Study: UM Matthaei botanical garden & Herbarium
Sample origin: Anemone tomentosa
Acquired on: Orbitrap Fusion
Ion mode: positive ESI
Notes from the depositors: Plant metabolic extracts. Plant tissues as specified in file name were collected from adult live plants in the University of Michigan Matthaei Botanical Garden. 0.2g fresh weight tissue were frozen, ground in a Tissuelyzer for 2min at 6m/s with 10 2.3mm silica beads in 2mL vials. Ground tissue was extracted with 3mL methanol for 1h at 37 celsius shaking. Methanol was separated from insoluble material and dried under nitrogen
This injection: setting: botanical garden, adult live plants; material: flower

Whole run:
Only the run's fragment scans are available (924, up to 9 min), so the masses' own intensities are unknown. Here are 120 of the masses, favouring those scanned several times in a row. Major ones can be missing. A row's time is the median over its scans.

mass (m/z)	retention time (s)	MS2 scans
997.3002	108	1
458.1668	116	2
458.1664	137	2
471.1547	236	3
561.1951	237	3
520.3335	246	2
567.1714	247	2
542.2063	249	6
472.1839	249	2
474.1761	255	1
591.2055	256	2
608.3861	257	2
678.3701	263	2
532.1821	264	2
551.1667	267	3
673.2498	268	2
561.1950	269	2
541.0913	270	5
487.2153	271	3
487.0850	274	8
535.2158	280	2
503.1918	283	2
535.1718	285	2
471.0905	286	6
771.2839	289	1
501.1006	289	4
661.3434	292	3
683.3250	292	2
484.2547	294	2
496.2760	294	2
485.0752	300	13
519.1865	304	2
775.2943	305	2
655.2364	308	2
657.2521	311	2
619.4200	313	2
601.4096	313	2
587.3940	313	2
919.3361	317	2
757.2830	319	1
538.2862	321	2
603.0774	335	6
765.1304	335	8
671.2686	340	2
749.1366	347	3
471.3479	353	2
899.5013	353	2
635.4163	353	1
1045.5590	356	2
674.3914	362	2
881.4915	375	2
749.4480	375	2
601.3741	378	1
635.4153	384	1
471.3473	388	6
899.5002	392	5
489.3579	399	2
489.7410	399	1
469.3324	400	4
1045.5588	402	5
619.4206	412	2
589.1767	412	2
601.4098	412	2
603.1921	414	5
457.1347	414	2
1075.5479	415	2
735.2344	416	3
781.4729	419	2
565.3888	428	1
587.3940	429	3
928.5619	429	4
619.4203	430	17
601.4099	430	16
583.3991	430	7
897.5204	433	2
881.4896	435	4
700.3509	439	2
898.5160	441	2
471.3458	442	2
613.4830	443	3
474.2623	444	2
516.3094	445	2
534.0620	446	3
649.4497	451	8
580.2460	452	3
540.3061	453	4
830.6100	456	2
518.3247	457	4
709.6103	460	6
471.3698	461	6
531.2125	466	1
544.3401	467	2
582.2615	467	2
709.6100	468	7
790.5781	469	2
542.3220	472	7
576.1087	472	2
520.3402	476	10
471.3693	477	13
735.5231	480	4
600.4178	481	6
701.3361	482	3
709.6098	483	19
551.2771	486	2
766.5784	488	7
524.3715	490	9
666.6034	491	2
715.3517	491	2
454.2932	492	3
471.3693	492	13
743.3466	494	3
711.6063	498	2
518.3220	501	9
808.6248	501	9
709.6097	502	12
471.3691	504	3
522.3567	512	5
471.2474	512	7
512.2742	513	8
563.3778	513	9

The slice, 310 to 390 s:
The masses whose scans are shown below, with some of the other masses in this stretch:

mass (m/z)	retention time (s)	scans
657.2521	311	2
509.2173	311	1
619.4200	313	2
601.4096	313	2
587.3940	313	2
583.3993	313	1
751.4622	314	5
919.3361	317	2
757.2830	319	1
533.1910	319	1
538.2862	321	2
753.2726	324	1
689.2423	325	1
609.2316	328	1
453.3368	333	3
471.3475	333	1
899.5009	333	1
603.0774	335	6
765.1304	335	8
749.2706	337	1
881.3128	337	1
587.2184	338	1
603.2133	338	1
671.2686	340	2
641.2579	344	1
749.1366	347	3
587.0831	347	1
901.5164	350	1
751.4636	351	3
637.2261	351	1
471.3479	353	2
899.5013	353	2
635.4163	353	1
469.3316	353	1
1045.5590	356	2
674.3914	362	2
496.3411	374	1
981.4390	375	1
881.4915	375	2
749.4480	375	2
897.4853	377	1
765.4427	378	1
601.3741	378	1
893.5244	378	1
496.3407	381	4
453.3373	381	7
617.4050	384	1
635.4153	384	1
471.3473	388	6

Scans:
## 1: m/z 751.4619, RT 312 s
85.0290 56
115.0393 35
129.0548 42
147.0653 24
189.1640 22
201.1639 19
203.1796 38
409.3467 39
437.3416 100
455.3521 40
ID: Neutral formula C41H66O12 ([M+H]+); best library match alpha-Hederin, SMILES CC1OC(OC2C(OC3CCC4(C)C(CCC5(C)C4CC=C4C6CC(C)(C)CCC6(C(=O)O)CCC45C)C3(C)CO)OCC(O)C2O)C(O)C(O)C1O. Isomers are not excluded.
Peaks:
85.0290 C4H5O2+
115.0393 C5H7O3+
129.0548 C6H9O3+
147.0653 C6H11O4+
189.1640 C14H21+
201.1639 C15H21+
203.1796 C15H23+

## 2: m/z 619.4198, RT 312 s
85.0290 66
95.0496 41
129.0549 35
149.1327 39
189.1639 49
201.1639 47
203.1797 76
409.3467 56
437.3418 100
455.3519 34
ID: Tentatively CC1OC(OC2CCC3(C)C(CCC4(C)C3CC=C3C5CC(C)(C)CCC5(C(=O)O)CCC34C)C2(C)CO)C(O)C(O)C1O or a related isomer (C36H58O8, [M+H]+). Class: Prenol lipids.
Ranked candidates for C36H58O8 [M+H]+:
CC1OC(OC2CCC3(C)C(CCC4(C)C3CC=C3C5CC(C)(C)CCC5(C(=O)O)CCC34C)C2(C)CO)C(O)C(O)C1O: 0.08
CC1OC(OC(=O)C23CCC(C)(C)CC2C2=CCC4C5(C)CCC(O)C(C)(CO)C5CCC4(C)C2(C)CC3)C(O)C(O)C1O (in silico): 0.06
CC(O)C(O)C(O)C(O)C1OCC2(C)C(CCC3(C)C2CCC2(C)C3CC=C3C4CC(C)(C)CCC4(C(=O)O)CCC32C)O1: 0.05
something else: 0.81
Peaks:
85.0290 C4H5O2+
95.0496 C6H7O+
129.0549 C6H9O3+
149.1327 C11H17+
189.1639 C14H21+
201.1639 C15H21+
203.1797 C15H23+
437.3418 C30H45O2+

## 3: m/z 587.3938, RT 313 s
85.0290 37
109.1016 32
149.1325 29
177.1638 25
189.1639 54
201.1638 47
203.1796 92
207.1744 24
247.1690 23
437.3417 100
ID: Composition C35H55O7+; not identified further.
Peaks:
85.0290 C4H5O2+
109.1016 C8H13+
149.1325 C11H17+
177.1638 C13H21+
189.1639 C14H21+
201.1638 C15H21+
203.1796 C15H23+
207.1744 C14H23O+

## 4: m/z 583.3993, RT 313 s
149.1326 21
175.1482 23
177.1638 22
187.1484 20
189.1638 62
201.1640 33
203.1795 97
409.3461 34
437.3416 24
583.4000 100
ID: Appears at about the same time as scan 2, and together they fit one molecule, C36H58O8, as [M+H]+ there and [M+H-2H2O]+ here. So this ion is probably C36H55O6+.
Peaks:
149.1326 C11H17+
175.1482 C13H19+
177.1638 C13H21+
187.1484 C14H19+
189.1638 C14H21+
201.1640 C15H21+
203.1795 C15H23+
583.4000 C36H55O6+ precursor

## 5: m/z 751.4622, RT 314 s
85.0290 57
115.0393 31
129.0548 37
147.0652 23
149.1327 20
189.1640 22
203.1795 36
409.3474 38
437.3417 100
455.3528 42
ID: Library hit: alpha-Hederin; C41H66O12; [M+H]+; CC1OC(OC2C(OC3CCC4(C)C(CCC5(C)C4CC=C4C6CC(C)(C)CCC6(C(=O)O)CCC45C)C3(C)CO)OCC(O)C2O)C(O)C(O)C1O. Isomers are not excluded.
Peaks:
85.0290 C4H5O2+
115.0393 C5H7O3+
129.0548 C6H9O3+
147.0652 C6H11O4+
149.1327 C11H17+
189.1640 C14H21+
203.1795 C15H23+
409.3474 C29H45O+
437.3417 C30H45O2+
455.3528 C30H47O3+

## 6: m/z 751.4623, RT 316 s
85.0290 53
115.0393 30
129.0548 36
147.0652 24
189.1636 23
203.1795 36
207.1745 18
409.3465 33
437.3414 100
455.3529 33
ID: Neutral formula C41H66O12 ([M+H]+); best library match alpha-Hederin, SMILES CC1OC(OC2C(OC3CCC4(C)C(CCC5(C)C4CC=C4C6CC(C)(C)CCC6(C(=O)O)CCC45C)C3(C)CO)OCC(O)C2O)C(O)C(O)C1O. No standard was run, so an isomer is possible.
Peaks:
85.0290 C4H5O2+
115.0393 C5H7O3+
129.0548 C6H9O3+
147.0652 C6H11O4+
189.1636 C14H21+
203.1795 C15H23+
207.1745 C14H23O+
455.3529 C30H47O3+

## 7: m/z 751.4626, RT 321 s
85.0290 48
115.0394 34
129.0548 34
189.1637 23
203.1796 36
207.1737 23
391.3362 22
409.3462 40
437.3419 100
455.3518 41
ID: [M+H]+, C41H66O12, CC1OC(OC2C(OC3CCC4(C)C(CCC5(C)C4CC=C4C6CC(C)(C)CCC6(C(=O)O)CCC45C)C3(C)CO)OCC(O)C2O)C(O)C(O)C1O, alpha-Hederin [level 2] A positional isomer or stereoisomer could give the same spectrum.
Peaks:
85.0290 C4H5O2+
115.0394 C5H7O3+
129.0548 C6H9O3+
189.1637 C14H21+
203.1796 C15H23+
437.3419 C30H45O2+

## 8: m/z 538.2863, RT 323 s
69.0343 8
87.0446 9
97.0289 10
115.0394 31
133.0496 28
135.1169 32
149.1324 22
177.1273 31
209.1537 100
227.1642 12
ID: C24H44NO12+; most likely C24H40O12 as [M+NH4]+. No structure assigned.
Peaks:
69.0343 C4H5O+
87.0446 C4H7O2+
97.0289 C5H5O2+
115.0394 C5H7O3+
133.0496 C5H9O4+
135.1169 C10H15+
149.1324 C11H17+
177.1273 C12H17O+
209.1537 C13H21O2+
227.1642 C13H23O3+

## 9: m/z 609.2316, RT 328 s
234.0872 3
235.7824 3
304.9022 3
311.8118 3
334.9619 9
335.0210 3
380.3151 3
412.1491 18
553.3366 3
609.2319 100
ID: Tentative composition C31H38NaO11+.

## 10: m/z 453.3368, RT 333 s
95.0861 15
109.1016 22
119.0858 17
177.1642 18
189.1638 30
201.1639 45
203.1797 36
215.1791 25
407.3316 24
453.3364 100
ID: Composition C30H45O3+; not identified further. Class: Prenol lipids.
Peaks:
95.0861 C7H11+
109.1016 C8H13+
119.0858 C9H11+
177.1642 C13H21+
189.1638 C14H21+
201.1639 C15H21+
203.1797 C15H23+
407.3316 C29H43O+ loss of CH2O2
453.3364 C30H45O3+ precursor

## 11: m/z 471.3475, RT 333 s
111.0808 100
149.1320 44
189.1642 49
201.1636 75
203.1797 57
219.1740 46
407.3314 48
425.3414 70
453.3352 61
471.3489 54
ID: C30H47O4+; most likely C30H46O4 as [M+H]+. No structure assigned.
Ranked candidates for C30H46O4 [M+H]+:
C=C(C)C1CCC2(C(=O)O)CCC3(C)C(CCC4C5(C)CCC(=O)C(C)(C)C5C(O)CC43C)C12: 0.11
something else: 0.89
Peaks:
111.0808 C7H11O+
149.1320 C11H17+
189.1642 C14H21+
201.1636 C15H21+
203.1797 C15H23+
407.3314 C29H43O+ loss of CH2O2 + H2O
471.3489 C30H47O4+ precursor

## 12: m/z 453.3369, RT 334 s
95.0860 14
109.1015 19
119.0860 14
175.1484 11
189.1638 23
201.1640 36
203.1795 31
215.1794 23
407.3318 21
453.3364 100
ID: Composition C30H45O3+; not identified further.
Peaks:
95.0860 C7H11+
109.1015 C8H13+
119.0860 C9H11+
175.1484 C13H19+
189.1638 C14H21+
201.1640 C15H21+
203.1795 C15H23+
215.1794 C16H23+
407.3318 C29H43O+ loss of CH2O2
453.3364 C30H45O3+ precursor

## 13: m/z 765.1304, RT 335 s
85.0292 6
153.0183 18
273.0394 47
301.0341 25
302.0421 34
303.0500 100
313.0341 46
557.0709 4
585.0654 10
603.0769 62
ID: C36H29O19+; most likely C36H28O19 as [M+H]+. No structure assigned.

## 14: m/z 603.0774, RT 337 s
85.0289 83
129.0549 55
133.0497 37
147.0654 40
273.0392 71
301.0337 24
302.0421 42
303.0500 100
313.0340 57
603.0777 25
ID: Tentative composition C30H19O14+.

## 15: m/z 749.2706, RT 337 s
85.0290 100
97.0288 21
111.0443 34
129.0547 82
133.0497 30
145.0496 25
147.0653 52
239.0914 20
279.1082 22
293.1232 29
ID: Small ions: 133.0497 C5H9O4+, 129.0547 C6H9O3+, 111.0443 C6H7O2+, 97.0288 C5H5O2+, 85.0290 C4H5O2+.

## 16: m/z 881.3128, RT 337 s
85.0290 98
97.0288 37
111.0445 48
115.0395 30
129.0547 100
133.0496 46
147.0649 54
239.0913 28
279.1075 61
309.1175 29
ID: Small ions: 129.0547 C6H9O3+, 115.0395 C5H7O3+, 111.0445 C6H7O2+, 97.0288 C5H5O2+, 85.0290 C4H5O2+.

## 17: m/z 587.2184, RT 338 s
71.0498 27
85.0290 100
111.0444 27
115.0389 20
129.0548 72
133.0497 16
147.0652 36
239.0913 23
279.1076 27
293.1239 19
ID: Tentative composition C23H39O17+.
Peaks:
71.0498 C4H7O+
85.0290 C4H5O2+
111.0444 C6H7O2+
115.0389 C5H7O3+
129.0548 C6H9O3+
133.0497 C5H9O4+
147.0652 C6H11O4+
239.0913 C12H15O5+
279.1076 C11H19O8+
293.1239 C12H21O8+

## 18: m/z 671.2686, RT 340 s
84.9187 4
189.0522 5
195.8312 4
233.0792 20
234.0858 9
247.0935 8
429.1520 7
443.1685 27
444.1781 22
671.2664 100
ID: C33H44NaO13+; most likely C33H44O13 as [M+Na]+. No structure assigned.
Peaks:
189.0522 C9H10NaO3+
233.0792 C11H14NaO4+
443.1685 C22H28NaO8+
444.1781 C22H29NaO8+•
671.2664 C33H44NaO13+ precursor

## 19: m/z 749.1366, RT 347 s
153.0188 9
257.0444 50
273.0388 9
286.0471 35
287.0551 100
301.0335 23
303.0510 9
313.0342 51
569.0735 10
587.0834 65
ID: C36H29O18+; most likely C36H28O18 as [M+H]+. No structure assigned.
Peaks:
153.0188 C7H5O4+
287.0551 C15H11O6+
303.0510 C15H11O7+
569.0735 C30H17O12+
587.0834 C30H19O13+

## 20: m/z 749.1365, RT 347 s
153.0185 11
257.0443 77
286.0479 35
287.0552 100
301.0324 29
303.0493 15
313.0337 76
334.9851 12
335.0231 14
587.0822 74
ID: C36H29O18+; most likely C36H28O18 as [M+H]+. No structure assigned.

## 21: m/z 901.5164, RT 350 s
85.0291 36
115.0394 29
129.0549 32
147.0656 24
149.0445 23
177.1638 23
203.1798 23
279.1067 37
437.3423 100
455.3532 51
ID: Tentative composition C46H77O17+.
Peaks:
85.0291 C4H5O2+
115.0394 C5H7O3+
129.0549 C6H9O3+
147.0656 C6H11O4+
149.0445 C5H9O5+
177.1638 C13H21+
203.1798 C15H23+
437.3423 C30H45O2+
455.3532 C30H47O3+

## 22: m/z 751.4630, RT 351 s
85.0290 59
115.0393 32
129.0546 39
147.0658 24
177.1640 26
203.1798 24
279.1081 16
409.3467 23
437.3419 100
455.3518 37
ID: [M+H]+ of C41H66O12: alpha-Hederin, CC1OC(OC2C(OC3CCC4(C)C(CCC5(C)C4CC=C4C6CC(C)(C)CCC6(C(=O)O)CCC45C)C3(C)CO)OCC(O)C2O)C(O)C(O)C1O, or an isomer much like it.
Ranked candidates for C41H66O12 [M+H]+:
alpha-Hederin, CC1OC(OC2C(OC3CCC4(C)C(CCC5(C)C4CC=C4C6CC(C)(C)CCC6(C(=O)O)CCC45C)C3(C)CO)OCC(O)C2O)C(O)C(O)C1O: 0.22
Pulchinenoside A, C=C(C)C1CCC2(C(=O)O)CCC3(C)C(CCC4C5(C)CCC(OC6OCC(O)C(O)C6OC6OC(C)C(O)C(O)C6O)C(C)(CO)C5CCC43C)C12: 0.07
CC1OC(OC2COC(OC3CCC4(C)C(CCC5(C)C4CC=C4C6CC(C)(C)CCC6(C(=O)O)CCC45C)C3(C)CO)C(O)C2O)C(O)C(O)C1O: 0.04
something else: 0.67
Peaks:
85.0290 C4H5O2+
115.0393 C5H7O3+
129.0546 C6H9O3+
147.0658 C6H11O4+
177.1640 C13H21+
203.1798 C15H23+
279.1081 C11H19O8+
437.3419 C30H45O2+

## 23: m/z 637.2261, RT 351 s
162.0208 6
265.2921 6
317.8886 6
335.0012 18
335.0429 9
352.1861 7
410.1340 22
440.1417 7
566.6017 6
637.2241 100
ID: Tentative composition C32H38NaO12+.

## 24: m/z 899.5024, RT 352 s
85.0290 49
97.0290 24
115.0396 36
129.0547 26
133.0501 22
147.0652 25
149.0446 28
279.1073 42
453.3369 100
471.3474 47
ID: C46H75O17+; most likely C46H74O17 as [M+H]+. No structure assigned.
Peaks:
85.0290 C4H5O2+
97.0290 C5H5O2+
115.0396 C5H7O3+
129.0547 C6H9O3+
133.0501 C5H9O4+
147.0652 C6H11O4+
149.0446 C5H9O5+
453.3369 C30H45O3+
471.3474 C30H47O4+

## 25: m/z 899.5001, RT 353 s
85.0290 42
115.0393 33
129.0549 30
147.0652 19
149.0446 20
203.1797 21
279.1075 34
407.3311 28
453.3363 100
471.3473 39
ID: Composition C46H75O17+; not identified further. Class: Prenol lipids.
Peaks:
85.0290 C4H5O2+
115.0393 C5H7O3+
129.0549 C6H9O3+
147.0652 C6H11O4+
149.0446 C5H9O5+
203.1797 C15H23+
279.1075 C11H19O8+
471.3473 C30H47O4+

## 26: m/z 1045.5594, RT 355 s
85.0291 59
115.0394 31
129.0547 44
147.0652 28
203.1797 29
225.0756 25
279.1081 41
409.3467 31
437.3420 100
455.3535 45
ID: C52H85O21+; most likely C52H84O21 as [M+H]+. No structure assigned.
Peaks:
85.0291 C4H5O2+
115.0394 C5H7O3+
129.0547 C6H9O3+
147.0652 C6H11O4+
203.1797 C15H23+
225.0756 C11H13O5+
279.1081 C11H19O8+
437.3420 C30H45O2+
455.3535 C30H47O3+

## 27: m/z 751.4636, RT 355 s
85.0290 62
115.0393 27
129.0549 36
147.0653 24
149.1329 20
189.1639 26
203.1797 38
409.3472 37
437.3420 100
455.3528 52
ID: Putatively alpha-Hederin (C41H66O12, [M+H]+): C(=O)(O)C12CCC(C)(C)CC1C1=CCC3C4(C)CCC(OC5OCC(O)C(O)C5OC5OC(C)C(O)C(O)C5O)C(C)(CO)C4CCC3(C)C1(C)CC2 Stereochemistry is not determined.
Peaks:
85.0290 C4H5O2+
115.0393 C5H7O3+
129.0549 C6H9O3+
147.0653 C6H11O4+
149.1329 C11H17+
189.1639 C14H21+
203.1797 C15H23+
409.3472 C29H45O+
437.3420 C30H45O2+
455.3528 C30H47O3+

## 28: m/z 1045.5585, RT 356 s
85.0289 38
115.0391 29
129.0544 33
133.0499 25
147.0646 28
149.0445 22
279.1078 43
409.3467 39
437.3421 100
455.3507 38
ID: C52H85O21+; most likely C52H84O21 as [M+H]+. No structure assigned.
Peaks:
85.0289 C4H5O2+
115.0391 C5H7O3+
129.0544 C6H9O3+
133.0499 C5H9O4+
149.0445 C5H9O5+
279.1078 C11H19O8+
437.3421 C30H45O2+

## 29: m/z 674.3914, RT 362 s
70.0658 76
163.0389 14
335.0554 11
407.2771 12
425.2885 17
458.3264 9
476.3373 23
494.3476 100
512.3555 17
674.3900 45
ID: Small ions: 70.0658 C4H8N+. Possible markers: 70.0658 (proline immonium).

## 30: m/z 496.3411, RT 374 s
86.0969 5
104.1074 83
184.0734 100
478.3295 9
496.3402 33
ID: Composition C24H51NO7P+; not identified further. Class: Glycerophospholipids.
Peaks:
86.0969 C5H12N+
104.1074 C5H14NO+
184.0734 C5H15NO4P+
478.3295 C24H49NO6P+ loss of H2O
496.3402 C24H51NO7P+ precursor

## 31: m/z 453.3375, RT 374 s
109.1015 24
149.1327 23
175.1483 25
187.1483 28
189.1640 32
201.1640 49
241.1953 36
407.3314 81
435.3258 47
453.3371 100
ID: Composition C30H45O3+; not identified further.
Ranked candidates for C30H46O4 [M+H-H2O]+:
C=C(C)C1CCC2(C(=O)O)CCC3(C)C(CCC4C5(C)CCC(=O)C(C)(C)C5C(O)CC43C)C12: 0.10
Lantanolic acid, CC1(C)CCC2(C(=O)O)CCC3(C)C(=CCC4C56CCC(O)(OC5)C(C)(C)C6CCC43C)C2C1: 0.05
Zizyberanalic acid, C=C(C)C1CCC2(C(=O)O)CCC3(C)C(CCC4C5(C)C(C=O)C(O)C(C)(C)C5CCC43C)C12: 0.05
something else: 0.80
Peaks:
109.1015 C8H13+
149.1327 C11H17+
175.1483 C13H19+
187.1483 C14H19+
189.1640 C14H21+
201.1640 C15H21+
241.1953 C18H25+
407.3314 C29H43O+ loss of CH2O2
453.3371 C30H45O3+ precursor

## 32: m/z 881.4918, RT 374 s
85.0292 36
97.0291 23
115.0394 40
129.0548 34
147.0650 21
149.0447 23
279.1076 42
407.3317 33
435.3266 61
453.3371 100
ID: Composition C46H73O16+; not identified further.
Peaks:
85.0292 C4H5O2+
97.0291 C5H5O2+
115.0394 C5H7O3+
129.0548 C6H9O3+
147.0650 C6H11O4+
149.0447 C5H9O5+
279.1076 C11H19O8+
407.3317 C29H43O+
435.3266 C30H43O2+
453.3371 C30H45O3+

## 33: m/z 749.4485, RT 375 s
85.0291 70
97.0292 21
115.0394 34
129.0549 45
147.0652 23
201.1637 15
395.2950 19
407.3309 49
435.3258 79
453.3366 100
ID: C41H65O12+; most likely C41H64O12 as [M+H]+. No structure assigned.
Peaks:
85.0291 C4H5O2+
97.0292 C5H5O2+
115.0394 C5H7O3+
129.0549 C6H9O3+
147.0652 C6H11O4+
201.1637 C15H21+
395.2950 C27H39O2+

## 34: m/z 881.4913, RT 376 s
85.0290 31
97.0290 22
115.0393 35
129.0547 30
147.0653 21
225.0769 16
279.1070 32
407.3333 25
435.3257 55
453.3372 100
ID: Composition C46H73O16+; not identified further.
Peaks:
85.0290 C4H5O2+
97.0290 C5H5O2+
115.0393 C5H7O3+
129.0547 C6H9O3+
147.0653 C6H11O4+
225.0769 C11H13O5+
407.3333 C29H43O+
453.3372 C30H45O3+

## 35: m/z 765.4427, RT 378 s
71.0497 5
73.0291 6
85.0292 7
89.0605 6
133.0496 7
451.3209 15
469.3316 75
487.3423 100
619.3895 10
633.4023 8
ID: C41H65O13+; most likely C41H64O13 as [M+H]+. No structure assigned.
Peaks:
71.0497 C4H7O+
73.0291 C3H5O2+
85.0292 C4H5O2+
89.0605 C4H9O2+
133.0496 C5H9O4+
469.3316 C30H45O4+
487.3423 C30H47O5+
633.4023 C36H57O9+

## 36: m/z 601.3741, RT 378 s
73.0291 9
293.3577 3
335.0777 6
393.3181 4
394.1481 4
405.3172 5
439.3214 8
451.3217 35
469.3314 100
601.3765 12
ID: Composition C35H53O8+; not identified further.

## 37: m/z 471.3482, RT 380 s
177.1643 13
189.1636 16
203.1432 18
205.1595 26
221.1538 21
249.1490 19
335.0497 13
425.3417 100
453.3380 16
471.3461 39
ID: Composition C30H47O4+; not identified further.
Peaks:
177.1643 C13H21+
189.1636 C14H21+
203.1432 C14H19O+
205.1595 C14H21O+
221.1538 C14H21O2+
249.1490 C15H21O3+
425.3417 C29H45O2+ loss of CH2O2
453.3380 C30H45O3+ loss of H2O
471.3461 C30H47O4+ precursor

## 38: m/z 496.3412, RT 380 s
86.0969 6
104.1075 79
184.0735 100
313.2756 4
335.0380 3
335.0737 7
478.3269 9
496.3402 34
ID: Level 3: LPC 16:0 | C24H50NO7P | [M+H]+.
Peaks:
86.0969 C5H12N+
104.1075 C5H14NO+
184.0735 C5H15NO4P+
496.3402 C24H51NO7P+ precursor

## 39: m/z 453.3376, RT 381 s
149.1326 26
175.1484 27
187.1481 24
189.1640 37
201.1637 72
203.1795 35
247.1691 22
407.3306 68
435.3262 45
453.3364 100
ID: Composition C30H45O3+; not identified further. Class: Prenol lipids.
Peaks:
149.1326 C11H17+
175.1484 C13H19+
187.1481 C14H19+
189.1640 C14H21+
201.1637 C15H21+
203.1795 C15H23+
435.3262 C30H43O2+ loss of H2O
453.3364 C30H45O3+ precursor

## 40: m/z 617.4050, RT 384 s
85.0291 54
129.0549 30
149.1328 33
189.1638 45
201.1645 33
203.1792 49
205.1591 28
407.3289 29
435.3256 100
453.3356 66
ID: Composition C36H57O8+; not identified further. Class: Prenol lipids.
Peaks:
85.0291 C4H5O2+
129.0549 C6H9O3+
149.1328 C11H17+
189.1638 C14H21+
201.1645 C15H21+
203.1792 C15H23+
205.1591 C14H21O+

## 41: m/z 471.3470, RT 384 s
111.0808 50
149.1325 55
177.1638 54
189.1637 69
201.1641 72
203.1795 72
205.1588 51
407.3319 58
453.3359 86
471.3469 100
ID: C30H47O4+; most likely C30H46O4 as [M+H]+. No structure assigned. Class: Prenol lipids.
Ranked candidates:
CC1(C)CCC2(C(=O)O)CCC3(C)C(=CCC4C5(C)CCC(=O)C(C)(CO)C5CCC43C)C2C1 as [M+H]+: 0.08
C=C(C)C1CCC2(C(=O)O)CCC3(C)C(CCC4C5(C)CCC(=O)C(C)(C)C5C(O)CC43C)C12 as [M+H]+: 0.07
Asiatic Acid, CC1CCC2(C(=O)O)CCC3(C)C(=CCC4C5(C)CC(O)C(O)C(C)(CO)C5CCC43C)C2C1C as [M+H-H2O]+: 0.03
something else: 0.82
Peaks:
111.0808 C7H11O+
149.1325 C11H17+
177.1638 C13H21+
189.1637 C14H21+
201.1641 C15H21+
203.1795 C15H23+
205.1588 C14H21O+
407.3319 C29H43O+ loss of CH2O2 + H2O
471.3469 C30H47O4+ precursor

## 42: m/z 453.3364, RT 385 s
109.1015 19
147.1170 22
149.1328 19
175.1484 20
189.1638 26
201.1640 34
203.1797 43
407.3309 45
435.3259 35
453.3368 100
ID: Composition C30H45O3+; not identified further.
Peaks:
109.1015 C8H13+
147.1170 C11H15+
149.1328 C11H17+
175.1484 C13H19+
189.1638 C14H21+
201.1640 C15H21+
203.1797 C15H23+
453.3368 C30H45O3+ precursor

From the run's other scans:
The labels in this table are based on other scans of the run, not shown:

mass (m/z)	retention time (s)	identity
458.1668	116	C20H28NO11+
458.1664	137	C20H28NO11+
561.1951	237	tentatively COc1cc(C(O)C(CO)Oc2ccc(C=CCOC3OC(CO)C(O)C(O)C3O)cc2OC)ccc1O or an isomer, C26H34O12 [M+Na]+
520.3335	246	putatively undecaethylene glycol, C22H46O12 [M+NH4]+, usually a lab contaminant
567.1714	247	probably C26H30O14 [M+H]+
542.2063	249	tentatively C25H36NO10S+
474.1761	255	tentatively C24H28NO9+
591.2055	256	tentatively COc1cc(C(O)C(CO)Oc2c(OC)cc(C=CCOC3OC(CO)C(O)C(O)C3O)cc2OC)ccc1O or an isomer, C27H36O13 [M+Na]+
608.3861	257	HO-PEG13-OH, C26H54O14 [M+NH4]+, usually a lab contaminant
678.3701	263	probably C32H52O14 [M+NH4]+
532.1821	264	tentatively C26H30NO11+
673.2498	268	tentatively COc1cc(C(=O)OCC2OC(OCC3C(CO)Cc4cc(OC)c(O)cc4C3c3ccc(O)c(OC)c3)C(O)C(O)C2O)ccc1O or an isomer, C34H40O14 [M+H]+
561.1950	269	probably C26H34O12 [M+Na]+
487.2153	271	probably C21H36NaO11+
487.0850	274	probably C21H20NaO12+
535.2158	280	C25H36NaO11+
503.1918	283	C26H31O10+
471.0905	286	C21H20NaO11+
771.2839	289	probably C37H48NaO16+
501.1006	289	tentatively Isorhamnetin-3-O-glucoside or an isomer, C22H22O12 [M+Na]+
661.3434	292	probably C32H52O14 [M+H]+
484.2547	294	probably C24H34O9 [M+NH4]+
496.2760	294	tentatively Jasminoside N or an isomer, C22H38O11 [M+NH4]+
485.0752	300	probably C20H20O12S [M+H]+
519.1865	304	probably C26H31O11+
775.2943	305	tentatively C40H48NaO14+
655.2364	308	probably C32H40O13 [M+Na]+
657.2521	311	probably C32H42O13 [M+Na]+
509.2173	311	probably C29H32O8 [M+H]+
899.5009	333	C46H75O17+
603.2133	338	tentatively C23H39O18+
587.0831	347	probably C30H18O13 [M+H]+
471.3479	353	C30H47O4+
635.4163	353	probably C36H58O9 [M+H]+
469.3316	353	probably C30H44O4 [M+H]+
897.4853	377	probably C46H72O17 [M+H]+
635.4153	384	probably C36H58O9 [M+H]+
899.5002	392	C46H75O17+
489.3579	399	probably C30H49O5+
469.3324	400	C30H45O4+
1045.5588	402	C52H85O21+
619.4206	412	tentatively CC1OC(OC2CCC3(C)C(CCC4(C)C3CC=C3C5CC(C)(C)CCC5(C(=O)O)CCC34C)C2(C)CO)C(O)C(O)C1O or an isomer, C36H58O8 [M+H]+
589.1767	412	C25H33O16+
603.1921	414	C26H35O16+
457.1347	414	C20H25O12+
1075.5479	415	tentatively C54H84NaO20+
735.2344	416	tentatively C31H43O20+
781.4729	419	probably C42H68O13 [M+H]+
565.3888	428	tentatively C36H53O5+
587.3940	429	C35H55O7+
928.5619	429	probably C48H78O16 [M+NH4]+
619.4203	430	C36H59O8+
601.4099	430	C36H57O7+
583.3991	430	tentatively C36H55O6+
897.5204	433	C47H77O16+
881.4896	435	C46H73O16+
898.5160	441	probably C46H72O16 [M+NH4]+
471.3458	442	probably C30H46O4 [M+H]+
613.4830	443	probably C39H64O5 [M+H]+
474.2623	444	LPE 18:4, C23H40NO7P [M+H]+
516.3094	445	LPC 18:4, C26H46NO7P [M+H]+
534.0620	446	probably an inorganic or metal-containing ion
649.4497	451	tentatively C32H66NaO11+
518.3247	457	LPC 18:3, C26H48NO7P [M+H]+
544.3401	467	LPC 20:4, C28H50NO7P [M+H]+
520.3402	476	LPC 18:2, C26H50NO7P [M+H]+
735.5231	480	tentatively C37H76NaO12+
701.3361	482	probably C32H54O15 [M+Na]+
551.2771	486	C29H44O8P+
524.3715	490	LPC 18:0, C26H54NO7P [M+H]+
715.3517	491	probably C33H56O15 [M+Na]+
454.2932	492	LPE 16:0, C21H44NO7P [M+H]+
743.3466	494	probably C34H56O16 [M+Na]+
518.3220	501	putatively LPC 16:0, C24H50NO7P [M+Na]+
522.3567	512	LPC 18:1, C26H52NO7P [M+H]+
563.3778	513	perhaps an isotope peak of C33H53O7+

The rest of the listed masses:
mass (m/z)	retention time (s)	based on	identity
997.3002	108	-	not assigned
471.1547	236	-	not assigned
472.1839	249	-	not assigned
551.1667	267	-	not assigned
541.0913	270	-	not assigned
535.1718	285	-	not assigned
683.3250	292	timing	probably [M+Na]+ of the molecule that gives 661.3434 (C32H52O14)
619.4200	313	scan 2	tentatively CC1OC(OC2CCC3(C)C(CCC4(C)C3CC=C3C5CC(C)(C)CCC5(C(=O)O)CCC34C)C2(C)CO)C(O)C(O)C1O or an isomer, C36H58O8 [M+H]+
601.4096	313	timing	probably [M+H-H2O]+ of the molecule that gives 619.4200 (C36H58O8)
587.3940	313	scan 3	C35H55O7+
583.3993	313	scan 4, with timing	probably [M+H-2H2O]+ of the molecule that gives 619.4200 (C36H58O8)
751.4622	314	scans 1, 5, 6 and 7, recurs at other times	putatively alpha-Hederin or an isomer, C41H66O12 [M+H]+ (perhaps background, or a peak's tail)
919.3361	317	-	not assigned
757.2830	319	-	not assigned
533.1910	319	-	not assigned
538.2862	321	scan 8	probably C24H40O12 [M+NH4]+
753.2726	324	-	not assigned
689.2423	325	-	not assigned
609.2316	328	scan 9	tentatively C31H38NaO11+
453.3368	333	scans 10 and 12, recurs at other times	C30H45O3+ (perhaps background, or a peak's tail)
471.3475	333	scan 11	probably C30H46O4 [M+H]+
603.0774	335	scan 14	tentatively C30H19O14+
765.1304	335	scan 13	probably C36H28O19 [M+H]+
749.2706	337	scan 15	not assigned
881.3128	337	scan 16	not assigned
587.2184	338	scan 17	tentatively C23H39O17+
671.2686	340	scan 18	probably C33H44O13 [M+Na]+
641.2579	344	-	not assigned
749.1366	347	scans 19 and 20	probably C36H28O18 [M+H]+
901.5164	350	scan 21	tentatively C46H77O17+
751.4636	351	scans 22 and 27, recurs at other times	alpha-Hederin or an isomer, C41H66O12 [M+H]+ (perhaps background, or a peak's tail)
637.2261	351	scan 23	tentatively C32H38NaO12+
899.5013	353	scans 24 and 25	probably C46H74O17 [M+H]+
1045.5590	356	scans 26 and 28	probably C52H84O21 [M+H]+
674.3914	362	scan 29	not assigned
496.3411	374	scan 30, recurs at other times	C24H51NO7P+ (perhaps background, or a peak's tail)
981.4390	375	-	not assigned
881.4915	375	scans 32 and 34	C46H73O16+
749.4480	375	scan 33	probably C41H64O12 [M+H]+
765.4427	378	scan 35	probably C41H64O13 [M+H]+
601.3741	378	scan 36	probably C35H53O8+
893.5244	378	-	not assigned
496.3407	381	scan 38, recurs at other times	LPC 16:0, C24H50NO7P [M+H]+ (perhaps background, or a peak's tail)
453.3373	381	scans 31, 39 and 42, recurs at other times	C30H45O3+ (perhaps background, or a peak's tail)
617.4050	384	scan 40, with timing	probably [M+H-H2O]+ of the molecule that gives 635.4153 (C36H58O9)
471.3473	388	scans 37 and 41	probably C30H46O4 [M+H]+
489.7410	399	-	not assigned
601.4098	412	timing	probably [M+H-H2O]+ of the molecule that gives 619.4206 (C36H58O8)
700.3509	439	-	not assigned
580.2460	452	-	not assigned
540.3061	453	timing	probably [M+Na]+ of the molecule that gives 518.3247 (LPC 18:3)
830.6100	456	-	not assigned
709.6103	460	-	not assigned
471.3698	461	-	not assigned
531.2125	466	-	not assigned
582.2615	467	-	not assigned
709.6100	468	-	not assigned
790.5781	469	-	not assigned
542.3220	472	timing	probably [M+Na]+ of the molecule that gives 520.3402 (LPC 18:2)
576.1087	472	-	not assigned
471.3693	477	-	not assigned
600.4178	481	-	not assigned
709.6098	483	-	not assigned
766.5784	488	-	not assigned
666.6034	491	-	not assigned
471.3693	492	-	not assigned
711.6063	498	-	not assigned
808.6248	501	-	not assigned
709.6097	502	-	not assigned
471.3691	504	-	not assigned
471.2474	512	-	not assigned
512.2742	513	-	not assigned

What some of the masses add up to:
- At 292 s, 2 masses probably come from one molecule, C32H52O14: 661.3434 [M+H]+ and 683.3250 [M+Na]+.
- At 313 s, 3 masses probably come from one molecule, tentatively CC1OC(OC2CCC3(C)C(CCC4(C)C3CC=C3C5CC(C)(C)CCC5(C(=O)O)CCC34C)C2(C)CO)C(O)C(O)C1O or an isomer (C36H58O8): 619.4200 [M+H]+, 601.4096 [M+H-H2O]+ and 583.3993 [M+H-2H2O]+.
- At 384 s, 2 masses probably come from one molecule, C36H58O9: 635.4153 [M+H]+ and 617.4050 [M+H-H2O]+.
- At 412 s, 2 masses probably come from one molecule, tentatively CC1OC(OC2CCC3(C)C(CCC4(C)C3CC=C3C5CC(C)(C)CCC5(C(=O)O)CCC34C)C2(C)CO)C(O)C(O)C1O or an isomer (C36H58O8): 619.4206 [M+H]+ and 601.4098 [M+H-H2O]+.
- At 457 s, 2 masses probably come from one molecule, LPC 18:3 (C26H48NO7P): 518.3247 [M+H]+ and 540.3061 [M+Na]+.
- At 476 s, 2 masses probably come from one molecule, LPC 18:2 (C26H50NO7P): 520.3402 [M+H]+ and 542.3220 [M+Na]+.